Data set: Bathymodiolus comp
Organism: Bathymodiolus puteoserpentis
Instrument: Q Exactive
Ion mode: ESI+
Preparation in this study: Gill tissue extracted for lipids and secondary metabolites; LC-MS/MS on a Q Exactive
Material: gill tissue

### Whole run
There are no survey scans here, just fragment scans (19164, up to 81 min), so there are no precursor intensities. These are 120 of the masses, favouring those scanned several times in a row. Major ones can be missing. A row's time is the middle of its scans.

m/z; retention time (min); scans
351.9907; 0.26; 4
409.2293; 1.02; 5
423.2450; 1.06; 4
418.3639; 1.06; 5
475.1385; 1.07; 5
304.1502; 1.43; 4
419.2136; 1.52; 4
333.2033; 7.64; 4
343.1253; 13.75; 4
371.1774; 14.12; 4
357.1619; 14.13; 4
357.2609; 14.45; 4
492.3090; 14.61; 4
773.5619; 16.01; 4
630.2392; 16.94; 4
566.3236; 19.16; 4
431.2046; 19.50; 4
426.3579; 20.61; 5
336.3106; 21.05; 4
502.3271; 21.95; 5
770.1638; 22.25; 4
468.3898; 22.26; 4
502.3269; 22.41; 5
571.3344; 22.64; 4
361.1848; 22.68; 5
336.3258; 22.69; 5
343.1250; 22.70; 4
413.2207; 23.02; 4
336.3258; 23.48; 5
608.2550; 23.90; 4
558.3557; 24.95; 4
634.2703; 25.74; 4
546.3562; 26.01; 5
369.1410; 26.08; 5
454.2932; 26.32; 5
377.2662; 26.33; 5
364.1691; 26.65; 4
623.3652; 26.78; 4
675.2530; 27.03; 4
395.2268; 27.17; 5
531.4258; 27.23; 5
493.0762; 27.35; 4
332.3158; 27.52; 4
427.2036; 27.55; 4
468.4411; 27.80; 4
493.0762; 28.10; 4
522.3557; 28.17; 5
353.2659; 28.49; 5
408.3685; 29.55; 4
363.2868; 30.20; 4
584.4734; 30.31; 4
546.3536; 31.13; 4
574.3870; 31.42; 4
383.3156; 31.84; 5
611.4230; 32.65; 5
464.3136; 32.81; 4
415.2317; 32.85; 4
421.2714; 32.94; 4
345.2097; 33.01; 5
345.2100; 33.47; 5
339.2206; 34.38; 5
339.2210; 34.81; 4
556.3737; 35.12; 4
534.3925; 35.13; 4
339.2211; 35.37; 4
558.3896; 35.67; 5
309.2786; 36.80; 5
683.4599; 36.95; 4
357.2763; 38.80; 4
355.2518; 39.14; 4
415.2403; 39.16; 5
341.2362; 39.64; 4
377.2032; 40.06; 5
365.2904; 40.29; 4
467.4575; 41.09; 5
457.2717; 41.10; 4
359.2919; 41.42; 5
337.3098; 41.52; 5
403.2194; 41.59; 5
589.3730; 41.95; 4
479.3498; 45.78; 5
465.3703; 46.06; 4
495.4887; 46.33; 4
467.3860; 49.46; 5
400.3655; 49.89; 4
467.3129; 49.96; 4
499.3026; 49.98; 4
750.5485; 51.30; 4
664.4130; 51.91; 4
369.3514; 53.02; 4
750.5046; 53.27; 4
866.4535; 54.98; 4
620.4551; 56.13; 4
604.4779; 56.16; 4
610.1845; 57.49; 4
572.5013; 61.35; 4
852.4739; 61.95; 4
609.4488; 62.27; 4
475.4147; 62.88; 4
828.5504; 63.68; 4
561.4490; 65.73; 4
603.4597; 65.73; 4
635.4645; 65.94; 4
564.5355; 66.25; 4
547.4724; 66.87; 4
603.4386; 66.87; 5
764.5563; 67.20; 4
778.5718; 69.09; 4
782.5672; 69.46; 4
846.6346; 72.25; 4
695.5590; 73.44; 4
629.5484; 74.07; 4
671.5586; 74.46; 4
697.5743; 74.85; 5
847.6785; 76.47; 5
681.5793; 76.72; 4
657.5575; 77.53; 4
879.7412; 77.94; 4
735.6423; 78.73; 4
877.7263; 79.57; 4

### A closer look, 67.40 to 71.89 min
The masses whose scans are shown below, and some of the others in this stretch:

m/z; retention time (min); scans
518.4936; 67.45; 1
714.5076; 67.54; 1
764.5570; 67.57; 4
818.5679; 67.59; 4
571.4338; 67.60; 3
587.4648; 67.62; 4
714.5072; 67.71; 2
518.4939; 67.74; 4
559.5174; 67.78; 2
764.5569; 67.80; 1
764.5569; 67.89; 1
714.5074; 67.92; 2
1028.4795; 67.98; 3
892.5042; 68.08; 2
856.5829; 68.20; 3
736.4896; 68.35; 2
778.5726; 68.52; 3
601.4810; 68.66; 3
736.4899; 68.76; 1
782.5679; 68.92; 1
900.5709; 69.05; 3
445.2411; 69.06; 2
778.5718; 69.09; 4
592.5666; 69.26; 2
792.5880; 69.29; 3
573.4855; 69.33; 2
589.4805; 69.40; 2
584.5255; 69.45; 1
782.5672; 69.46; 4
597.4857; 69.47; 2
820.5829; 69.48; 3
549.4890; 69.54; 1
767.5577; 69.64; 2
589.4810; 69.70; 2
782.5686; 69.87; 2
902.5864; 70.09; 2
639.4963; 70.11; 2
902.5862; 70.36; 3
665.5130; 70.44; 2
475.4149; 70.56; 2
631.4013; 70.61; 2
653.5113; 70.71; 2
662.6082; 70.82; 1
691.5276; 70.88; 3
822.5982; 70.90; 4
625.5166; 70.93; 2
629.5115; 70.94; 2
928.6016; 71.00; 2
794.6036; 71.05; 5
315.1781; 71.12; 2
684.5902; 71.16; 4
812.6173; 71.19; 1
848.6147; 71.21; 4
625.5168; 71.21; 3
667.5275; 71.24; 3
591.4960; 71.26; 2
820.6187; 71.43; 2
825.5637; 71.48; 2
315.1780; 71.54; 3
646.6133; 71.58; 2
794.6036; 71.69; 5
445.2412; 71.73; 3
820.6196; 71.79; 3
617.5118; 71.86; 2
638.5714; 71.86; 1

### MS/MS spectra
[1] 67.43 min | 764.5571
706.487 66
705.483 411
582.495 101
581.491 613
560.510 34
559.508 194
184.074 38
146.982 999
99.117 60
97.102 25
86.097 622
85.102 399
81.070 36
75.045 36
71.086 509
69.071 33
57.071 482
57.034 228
Ion formula C42H80NNaO7P+; adduct and structure open. Class: Glycerophospholipids.
Assigned peaks:
  57.034 = C3H5O+
  57.071 = C4H9+
  71.086 = C5H11+
  85.102 = C6H13+
  86.097 = C5H12N+
  99.117 = C7H15+
  146.982 = C2H5NaO4P+
  705.483 = C39H71NaO7P+ (loss of C3H9N)

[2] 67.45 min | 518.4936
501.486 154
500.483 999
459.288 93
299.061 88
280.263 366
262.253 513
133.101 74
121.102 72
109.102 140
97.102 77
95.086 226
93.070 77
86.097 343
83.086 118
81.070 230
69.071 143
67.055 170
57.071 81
Ion formula C34H64NO2+; adduct and structure open.
Assigned peaks:
  57.071 = C4H9+
  67.055 = C5H7+
  69.071 = C5H9+
  81.070 = C6H9+
  83.086 = C6H11+
  86.097 = C5H12N+
  93.070 = C7H9+
  95.086 = C7H11+
  97.102 = C7H13+
  109.102 = C8H13+
  121.102 = C9H13+
  133.101 = C10H13+
  262.253 = C18H32N+
  280.263 = C18H34NO+
  500.483 = C34H62NO+ (loss of H2O)

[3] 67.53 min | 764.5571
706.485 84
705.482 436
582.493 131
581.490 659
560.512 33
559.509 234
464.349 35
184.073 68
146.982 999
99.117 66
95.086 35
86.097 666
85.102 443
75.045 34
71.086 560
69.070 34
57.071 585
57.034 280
Lipid PC O-34:3 (C42H80NO7P, [M+Na]+); chains and positions are not fixed.
Assigned peaks:
  57.034 = C3H5O+
  57.071 = C4H9+
  71.086 = C5H11+
  85.102 = C6H13+
  86.097 = C5H12N+
  99.117 = C7H15+
  146.982 = C2H5NaO4P+

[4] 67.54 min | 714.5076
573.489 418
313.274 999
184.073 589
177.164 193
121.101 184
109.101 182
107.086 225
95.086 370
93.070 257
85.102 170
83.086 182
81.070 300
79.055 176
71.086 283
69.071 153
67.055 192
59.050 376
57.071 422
Ion formula C39H73NO8P+; adduct and structure open. Class: Glycerophospholipids.
Assigned peaks:
  57.071 = C4H9+
  59.050 = C3H7O+
  67.055 = C5H7+
  69.071 = C5H9+
  71.086 = C5H11+
  79.055 = C6H7+
  81.070 = C6H9+
  83.086 = C6H11+
  85.102 = C6H13+
  93.070 = C7H9+
  95.086 = C7H11+
  107.086 = C8H11+
  109.101 = C8H13+
  121.101 = C9H13+
  177.164 = C13H21+
  184.073 = C5H15NO4P+
  313.274 = C19H37O3+
  573.489 = C37H65O4+

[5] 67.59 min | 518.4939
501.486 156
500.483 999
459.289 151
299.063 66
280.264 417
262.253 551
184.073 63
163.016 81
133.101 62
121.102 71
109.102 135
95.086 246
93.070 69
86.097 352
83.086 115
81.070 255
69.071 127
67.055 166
Ion formula C34H64NO2+; adduct and structure open.
Assigned peaks:
  67.055 = C5H7+
  69.071 = C5H9+
  81.070 = C6H9+
  83.086 = C6H11+
  86.097 = C5H12N+
  93.070 = C7H9+
  95.086 = C7H11+
  109.102 = C8H13+
  121.102 = C9H13+
  133.101 = C10H13+
  262.253 = C18H32N+
  280.264 = C18H34NO+
  500.483 = C34H62NO+ (loss of H2O)

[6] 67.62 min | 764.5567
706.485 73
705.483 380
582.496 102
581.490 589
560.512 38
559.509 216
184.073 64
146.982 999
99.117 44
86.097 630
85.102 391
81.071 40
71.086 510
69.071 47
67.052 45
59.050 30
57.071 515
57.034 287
Ion formula C42H80NNaO7P+; adduct and structure open. Class: Glycerophospholipids.
Assigned peaks:
  57.034 = C3H5O+
  57.071 = C4H9+
  69.071 = C5H9+
  71.086 = C5H11+
  85.102 = C6H13+
  86.097 = C5H12N+
  99.117 = C7H15+
  146.982 = C2H5NaO4P+
  705.483 = C39H71NaO7P+ (loss of C3H9N)

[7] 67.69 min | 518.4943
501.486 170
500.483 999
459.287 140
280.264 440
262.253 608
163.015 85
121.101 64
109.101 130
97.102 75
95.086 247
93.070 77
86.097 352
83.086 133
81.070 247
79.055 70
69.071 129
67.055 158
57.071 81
Ion formula C34H64NO2+; adduct and structure open.
Assigned peaks:
  57.071 = C4H9+
  67.055 = C5H7+
  69.071 = C5H9+
  79.055 = C6H7+
  81.070 = C6H9+
  83.086 = C6H11+
  86.097 = C5H12N+
  93.070 = C7H9+
  95.086 = C7H11+
  97.102 = C7H13+
  109.101 = C8H13+
  121.101 = C9H13+
  262.253 = C18H32N+
  280.264 = C18H34NO+
  500.483 = C34H62NO+ (loss of H2O)

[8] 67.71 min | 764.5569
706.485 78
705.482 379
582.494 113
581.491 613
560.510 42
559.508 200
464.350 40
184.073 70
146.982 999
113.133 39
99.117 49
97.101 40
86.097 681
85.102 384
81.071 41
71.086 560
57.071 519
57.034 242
Ion formula C42H80NNaO7P+; adduct and structure open. Class: Glycerophospholipids.
Assigned peaks:
  57.034 = C3H5O+
  57.071 = C4H9+
  71.086 = C5H11+
  81.071 = C6H9+
  85.102 = C6H13+
  86.097 = C5H12N+
  99.117 = C7H15+
  146.982 = C2H5NaO4P+

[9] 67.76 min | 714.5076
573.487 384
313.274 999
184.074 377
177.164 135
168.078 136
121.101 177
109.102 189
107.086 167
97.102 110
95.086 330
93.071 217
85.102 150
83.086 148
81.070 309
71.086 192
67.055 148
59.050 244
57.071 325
Ion formula C39H73NO8P+; adduct and structure open. Class: Glycerophospholipids.
Assigned peaks:
  57.071 = C4H9+
  59.050 = C3H7O+
  67.055 = C5H7+
  71.086 = C5H11+
  81.070 = C6H9+
  83.086 = C6H11+
  85.102 = C6H13+
  93.071 = C7H9+
  95.086 = C7H11+
  97.102 = C7H13+
  107.086 = C8H11+
  109.102 = C8H13+
  121.101 = C9H13+
  168.078 = C5H15NO3P+
  177.164 = C13H21+
  184.074 = C5H15NO4P+
  313.274 = C19H37O3+

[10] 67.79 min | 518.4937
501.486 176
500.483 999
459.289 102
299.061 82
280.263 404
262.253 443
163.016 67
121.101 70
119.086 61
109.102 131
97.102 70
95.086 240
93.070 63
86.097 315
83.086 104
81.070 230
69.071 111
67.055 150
Ion formula C34H64NO2+; adduct and structure open.
Assigned peaks:
  67.055 = C5H7+
  69.071 = C5H9+
  81.070 = C6H9+
  83.086 = C6H11+
  86.097 = C5H12N+
  93.070 = C7H9+
  95.086 = C7H11+
  97.102 = C7H13+
  109.102 = C8H13+
  119.086 = C9H11+
  121.101 = C9H13+
  262.253 = C18H32N+
  280.263 = C18H34NO+
  500.483 = C34H62NO+ (loss of H2O)

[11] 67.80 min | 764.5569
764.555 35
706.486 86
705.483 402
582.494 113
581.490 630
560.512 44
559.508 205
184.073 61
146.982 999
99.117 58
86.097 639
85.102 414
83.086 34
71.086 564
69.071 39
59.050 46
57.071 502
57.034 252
Ion formula C42H80NNaO7P+; adduct and structure open. Class: Glycerophospholipids.
Assigned peaks:
  57.034 = C3H5O+
  57.071 = C4H9+
  59.050 = C3H7O+
  71.086 = C5H11+
  85.102 = C6H13+
  86.097 = C5H12N+
  99.117 = C7H15+
  146.982 = C2H5NaO4P+
  559.508 = C35H68NaO3+
  581.490 = C37H66NaO3+
  705.483 = C39H71NaO7P+ (loss of C3H9N)
  764.555 = precursor

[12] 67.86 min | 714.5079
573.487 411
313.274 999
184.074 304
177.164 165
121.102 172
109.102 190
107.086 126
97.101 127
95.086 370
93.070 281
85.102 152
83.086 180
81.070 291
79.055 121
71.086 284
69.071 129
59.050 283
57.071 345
Ion formula C39H73NO8P+; adduct and structure open.
Assigned peaks:
  57.071 = C4H9+
  59.050 = C3H7O+
  69.071 = C5H9+
  71.086 = C5H11+
  79.055 = C6H7+
  81.070 = C6H9+
  83.086 = C6H11+
  85.102 = C6H13+
  93.070 = C7H9+
  95.086 = C7H11+
  97.101 = C7H13+
  107.086 = C8H11+
  109.102 = C8H13+
  121.102 = C9H13+
  177.164 = C13H21+
  184.074 = C5H15NO4P+
  313.274 = C19H37O3+

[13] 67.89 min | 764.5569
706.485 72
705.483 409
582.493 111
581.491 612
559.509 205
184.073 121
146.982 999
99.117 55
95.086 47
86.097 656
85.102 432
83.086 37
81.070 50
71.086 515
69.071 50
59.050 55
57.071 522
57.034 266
Ion formula C42H80NNaO7P+; adduct and structure open. Class: Glycerophospholipids.
Assigned peaks:
  57.034 = C3H5O+
  57.071 = C4H9+
  59.050 = C3H7O+
  69.071 = C5H9+
  71.086 = C5H11+
  81.070 = C6H9+
  85.102 = C6H13+
  86.097 = C5H12N+
  95.086 = C7H11+
  99.117 = C7H15+
  146.982 = C2H5NaO4P+
  705.483 = C39H71NaO7P+ (loss of C3H9N)

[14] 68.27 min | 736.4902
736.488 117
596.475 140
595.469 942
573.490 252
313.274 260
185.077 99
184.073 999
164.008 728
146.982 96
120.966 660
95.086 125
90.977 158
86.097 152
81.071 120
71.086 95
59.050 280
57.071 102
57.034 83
Ion formula C39H72NNaO8P+; adduct and structure open.
Assigned peaks:
  57.034 = C3H5O+
  57.071 = C4H9+
  59.050 = C3H7O+
  71.086 = C5H11+
  81.071 = C6H9+
  86.097 = C5H12N+
  95.086 = C7H11+
  146.982 = C2H5NaO4P+
  164.008 = C2H8NNaO4P+
  573.490 = C37H65O4+
  736.488 = precursor

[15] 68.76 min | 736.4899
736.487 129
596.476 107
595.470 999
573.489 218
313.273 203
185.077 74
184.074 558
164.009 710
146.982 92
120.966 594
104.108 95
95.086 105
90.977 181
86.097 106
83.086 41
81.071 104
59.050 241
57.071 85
Ion formula C39H72NNaO8P+; adduct and structure open.
Assigned peaks:
  57.071 = C4H9+
  59.050 = C3H7O+
  81.071 = C6H9+
  83.086 = C6H11+
  86.097 = C5H12N+
  95.086 = C7H11+
  104.108 = C5H14NO+
  146.982 = C2H5NaO4P+
  164.009 = C2H8NNaO4P+
  595.470 = C37H64NaO4+
  736.487 = precursor

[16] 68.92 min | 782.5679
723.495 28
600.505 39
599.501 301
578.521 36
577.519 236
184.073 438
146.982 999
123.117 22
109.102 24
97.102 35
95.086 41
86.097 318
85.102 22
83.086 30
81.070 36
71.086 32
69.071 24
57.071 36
Lipid PC 34:1 (C42H82NO8P, [M+Na]+); chains and positions are not fixed.
Assigned peaks:
  86.097 = C5H12N+
  95.086 = C7H11+
  146.982 = C2H5NaO4P+
  599.501 = C37H68NaO4+

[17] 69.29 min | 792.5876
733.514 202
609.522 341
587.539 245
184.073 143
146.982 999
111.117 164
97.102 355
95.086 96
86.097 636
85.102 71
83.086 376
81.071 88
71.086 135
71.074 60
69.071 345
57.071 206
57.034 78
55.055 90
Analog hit: PC 36:2 | [M+Na]+ | delta -15.9949 | -O. 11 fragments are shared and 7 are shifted. That gives C44H84NO7P ([M+Na]+). The formula is firmer than the structure.
Assigned peaks:
  69.071 = C5H9+
  81.071 = C6H9+
  83.086 = C6H11+
  85.102 = C6H13+
  86.097 = C5H12N+
  95.086 = C7H11+
  97.102 = C7H13+
  146.982 = C2H5NaO4P+
  587.539 = C37H72NaO3+
  733.514 = C41H75NaO7P+ (loss of C3H9N)

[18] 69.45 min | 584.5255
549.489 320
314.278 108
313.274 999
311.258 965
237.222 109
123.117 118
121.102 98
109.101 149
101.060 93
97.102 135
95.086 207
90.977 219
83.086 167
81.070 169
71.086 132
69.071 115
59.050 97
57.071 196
[M+NH4]+ of DG 16:0_16:1, C35H66O5 (rule-based lipid annotation). Chain lengths come from the fragments; sn-positions and double-bond positions are open.
Assigned peaks:
  57.071 = C4H9+
  59.050 = C3H7O+
  69.071 = C5H9+
  71.086 = C5H11+
  81.070 = C6H9+
  83.086 = C6H11+
  95.086 = C7H11+
  97.102 = C7H13+
  101.060 = C5H9O2+
  109.101 = C8H13+
  121.102 = C9H13+
  123.117 = C9H15+
  237.222 = C16H29O+
  311.258 = C19H35O3+
  313.274 = C19H37O3+
  549.489 = C35H65O4+ (loss of H2O + NH3)

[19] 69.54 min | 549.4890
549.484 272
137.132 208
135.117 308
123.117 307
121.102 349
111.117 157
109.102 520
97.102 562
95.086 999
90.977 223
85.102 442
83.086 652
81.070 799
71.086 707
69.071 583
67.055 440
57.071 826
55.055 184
Ion C35H65O4+, likely [M+H-H2O]+ of C35H66O5; structure open. Class: Glycerolipids.
Assigned peaks:
  55.055 = C4H7+
  57.071 = C4H9+
  67.055 = C5H7+
  69.071 = C5H9+
  71.086 = C5H11+
  81.070 = C6H9+
  83.086 = C6H11+
  85.102 = C6H13+
  95.086 = C7H11+
  97.102 = C7H13+
  109.102 = C8H13+
  111.117 = C8H15+
  121.102 = C9H13+
  123.117 = C9H15+
  135.117 = C10H15+
  137.132 = C10H17+
  549.484 = precursor

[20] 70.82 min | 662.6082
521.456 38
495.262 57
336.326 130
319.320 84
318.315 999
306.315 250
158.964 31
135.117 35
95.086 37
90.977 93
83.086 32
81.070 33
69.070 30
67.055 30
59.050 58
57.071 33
Ion formula C42H80NO4+; adduct and structure open.
Assigned peaks:
  59.050 = C3H7O+
  306.315 = C21H40N+
  318.315 = C22H40N+
  336.326 = C22H42NO+

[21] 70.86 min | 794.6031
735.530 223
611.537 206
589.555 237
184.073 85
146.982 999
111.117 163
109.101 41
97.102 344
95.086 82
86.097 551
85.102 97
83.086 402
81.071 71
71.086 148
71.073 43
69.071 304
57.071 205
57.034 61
C44H86NNaO7P+ fits the precursor's mass; [M+Na]+ of C44H86NO7P. Structure not assigned.
Assigned peaks:
  57.034 = C3H5O+
  57.071 = C4H9+
  69.071 = C5H9+
  71.086 = C5H11+
  81.071 = C6H9+
  83.086 = C6H11+
  85.102 = C6H13+
  86.097 = C5H12N+
  95.086 = C7H11+
  97.102 = C7H13+
  109.101 = C8H13+
  111.117 = C8H15+
  146.982 = C2H5NaO4P+
  735.530 = C41H77NaO7P+ (loss of C3H9N)

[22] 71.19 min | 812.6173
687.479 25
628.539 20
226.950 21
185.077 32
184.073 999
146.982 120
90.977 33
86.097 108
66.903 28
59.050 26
Lipid PC 38:3 (C46H86NO8P, [M+H]+); chains and positions are not fixed.
Assigned peaks:
  86.097 = C5H12N+
  184.073 = C5H15NO4P+

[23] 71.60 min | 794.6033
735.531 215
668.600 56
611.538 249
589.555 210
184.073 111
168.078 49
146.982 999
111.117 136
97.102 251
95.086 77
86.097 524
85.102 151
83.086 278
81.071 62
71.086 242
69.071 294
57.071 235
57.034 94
Best formula C44H86NO7P as [M+Na]+; not identified further.
Assigned peaks:
  57.034 = C3H5O+
  57.071 = C4H9+
  69.071 = C5H9+
  71.086 = C5H11+
  81.071 = C6H9+
  83.086 = C6H11+
  85.102 = C6H13+
  86.097 = C5H12N+
  95.086 = C7H11+
  97.102 = C7H13+
  111.117 = C8H15+
  146.982 = C2H5NaO4P+
  589.555 = C37H74NaO3+
  611.538 = C39H72NaO3+
  668.600 = C42H79NNaO3+
  735.531 = C41H77NaO7P+ (loss of C3H9N)

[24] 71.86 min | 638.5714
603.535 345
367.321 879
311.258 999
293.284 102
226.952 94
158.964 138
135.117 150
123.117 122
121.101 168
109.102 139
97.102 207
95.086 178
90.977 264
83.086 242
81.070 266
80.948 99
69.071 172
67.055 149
Level 3: DG 16:1_20:1 | C39H72O5 | [M+NH4]+. Chain lengths come from the fragments; sn-positions and double-bond positions are open.
Assigned peaks:
  67.055 = C5H7+
  69.071 = C5H9+
  81.070 = C6H9+
  83.086 = C6H11+
  95.086 = C7H11+
  97.102 = C7H13+
  109.102 = C8H13+
  121.101 = C9H13+
  123.117 = C9H15+
  135.117 = C10H15+
  293.284 = C20H37O+
  311.258 = C19H35O3+
  367.321 = C23H43O3+
  603.535 = C39H71O4+ (loss of H2O + NH3)

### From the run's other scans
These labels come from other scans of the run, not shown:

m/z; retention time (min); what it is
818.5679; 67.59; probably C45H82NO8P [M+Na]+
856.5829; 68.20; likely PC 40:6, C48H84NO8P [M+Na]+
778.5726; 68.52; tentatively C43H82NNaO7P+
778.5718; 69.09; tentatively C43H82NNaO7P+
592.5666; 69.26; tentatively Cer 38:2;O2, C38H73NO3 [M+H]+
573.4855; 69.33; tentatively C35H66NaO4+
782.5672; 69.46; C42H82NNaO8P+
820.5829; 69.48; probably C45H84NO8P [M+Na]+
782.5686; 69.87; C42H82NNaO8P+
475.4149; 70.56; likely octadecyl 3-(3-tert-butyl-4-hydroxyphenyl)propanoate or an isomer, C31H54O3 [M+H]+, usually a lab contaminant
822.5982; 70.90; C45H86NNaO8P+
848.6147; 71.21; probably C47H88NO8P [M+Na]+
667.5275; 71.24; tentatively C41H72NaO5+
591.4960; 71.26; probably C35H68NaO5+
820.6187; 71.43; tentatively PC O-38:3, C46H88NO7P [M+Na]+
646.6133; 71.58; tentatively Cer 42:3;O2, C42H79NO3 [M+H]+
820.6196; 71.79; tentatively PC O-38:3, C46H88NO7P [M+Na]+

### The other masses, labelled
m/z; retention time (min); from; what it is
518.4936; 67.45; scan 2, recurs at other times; C34H64NO2+ (perhaps background, or a peak's tail)
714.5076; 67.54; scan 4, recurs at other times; C39H73NO8P+ (perhaps background, or a peak's tail)
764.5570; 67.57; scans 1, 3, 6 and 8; PC O-34:3, C42H80NO7P [M+Na]+
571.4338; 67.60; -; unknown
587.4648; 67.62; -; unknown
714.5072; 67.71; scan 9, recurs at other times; C39H73NO8P+ (perhaps background, or a peak's tail)
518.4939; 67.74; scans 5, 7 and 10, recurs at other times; C34H64NO2+ (perhaps background, or a peak's tail)
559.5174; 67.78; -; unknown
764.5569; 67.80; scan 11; C42H80NNaO7P+
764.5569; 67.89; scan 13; C42H80NNaO7P+
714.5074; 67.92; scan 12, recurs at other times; C39H73NO8P+ (perhaps background, or a peak's tail)
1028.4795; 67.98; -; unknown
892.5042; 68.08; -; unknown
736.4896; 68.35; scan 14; C39H72NNaO8P+
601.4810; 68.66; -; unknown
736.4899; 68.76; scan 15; C39H72NNaO8P+
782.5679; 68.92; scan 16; PC 34:1, C42H82NO8P [M+Na]+
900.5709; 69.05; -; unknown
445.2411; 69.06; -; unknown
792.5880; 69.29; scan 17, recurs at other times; probably C44H84NO7P [M+Na]+ (perhaps background, or a peak's tail)
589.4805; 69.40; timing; probably [M+Na]+ of the molecule that gives 584.5255 (DG 16:0_16:1)
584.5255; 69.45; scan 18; DG 16:0_16:1, C35H66O5 [M+NH4]+
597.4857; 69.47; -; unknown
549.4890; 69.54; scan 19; probably C35H66O5 [M+H-H2O]+
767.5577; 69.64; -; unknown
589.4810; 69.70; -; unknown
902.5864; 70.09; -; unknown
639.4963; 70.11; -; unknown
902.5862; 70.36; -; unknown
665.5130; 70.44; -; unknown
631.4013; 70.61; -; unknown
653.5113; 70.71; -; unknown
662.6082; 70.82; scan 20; C42H80NO4+
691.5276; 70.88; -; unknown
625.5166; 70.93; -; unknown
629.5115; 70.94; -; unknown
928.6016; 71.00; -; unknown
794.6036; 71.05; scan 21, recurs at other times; probably C44H86NO7P [M+Na]+ (perhaps background, or a peak's tail)
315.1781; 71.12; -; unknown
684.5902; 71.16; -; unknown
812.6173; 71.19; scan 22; PC 38:3, C46H86NO8P [M+H]+
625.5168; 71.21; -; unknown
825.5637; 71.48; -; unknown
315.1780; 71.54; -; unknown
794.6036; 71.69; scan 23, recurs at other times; probably C44H86NO7P [M+Na]+ (perhaps background, or a peak's tail)
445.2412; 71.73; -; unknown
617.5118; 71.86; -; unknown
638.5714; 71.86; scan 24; DG 16:1_20:1, C39H72O5 [M+NH4]+

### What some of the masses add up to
- At 69.45 min, 2 masses probably come from one molecule, DG 16:0_16:1 (C35H66O5): 584.5255 [M+NH4]+ and 589.4805 [M+Na]+.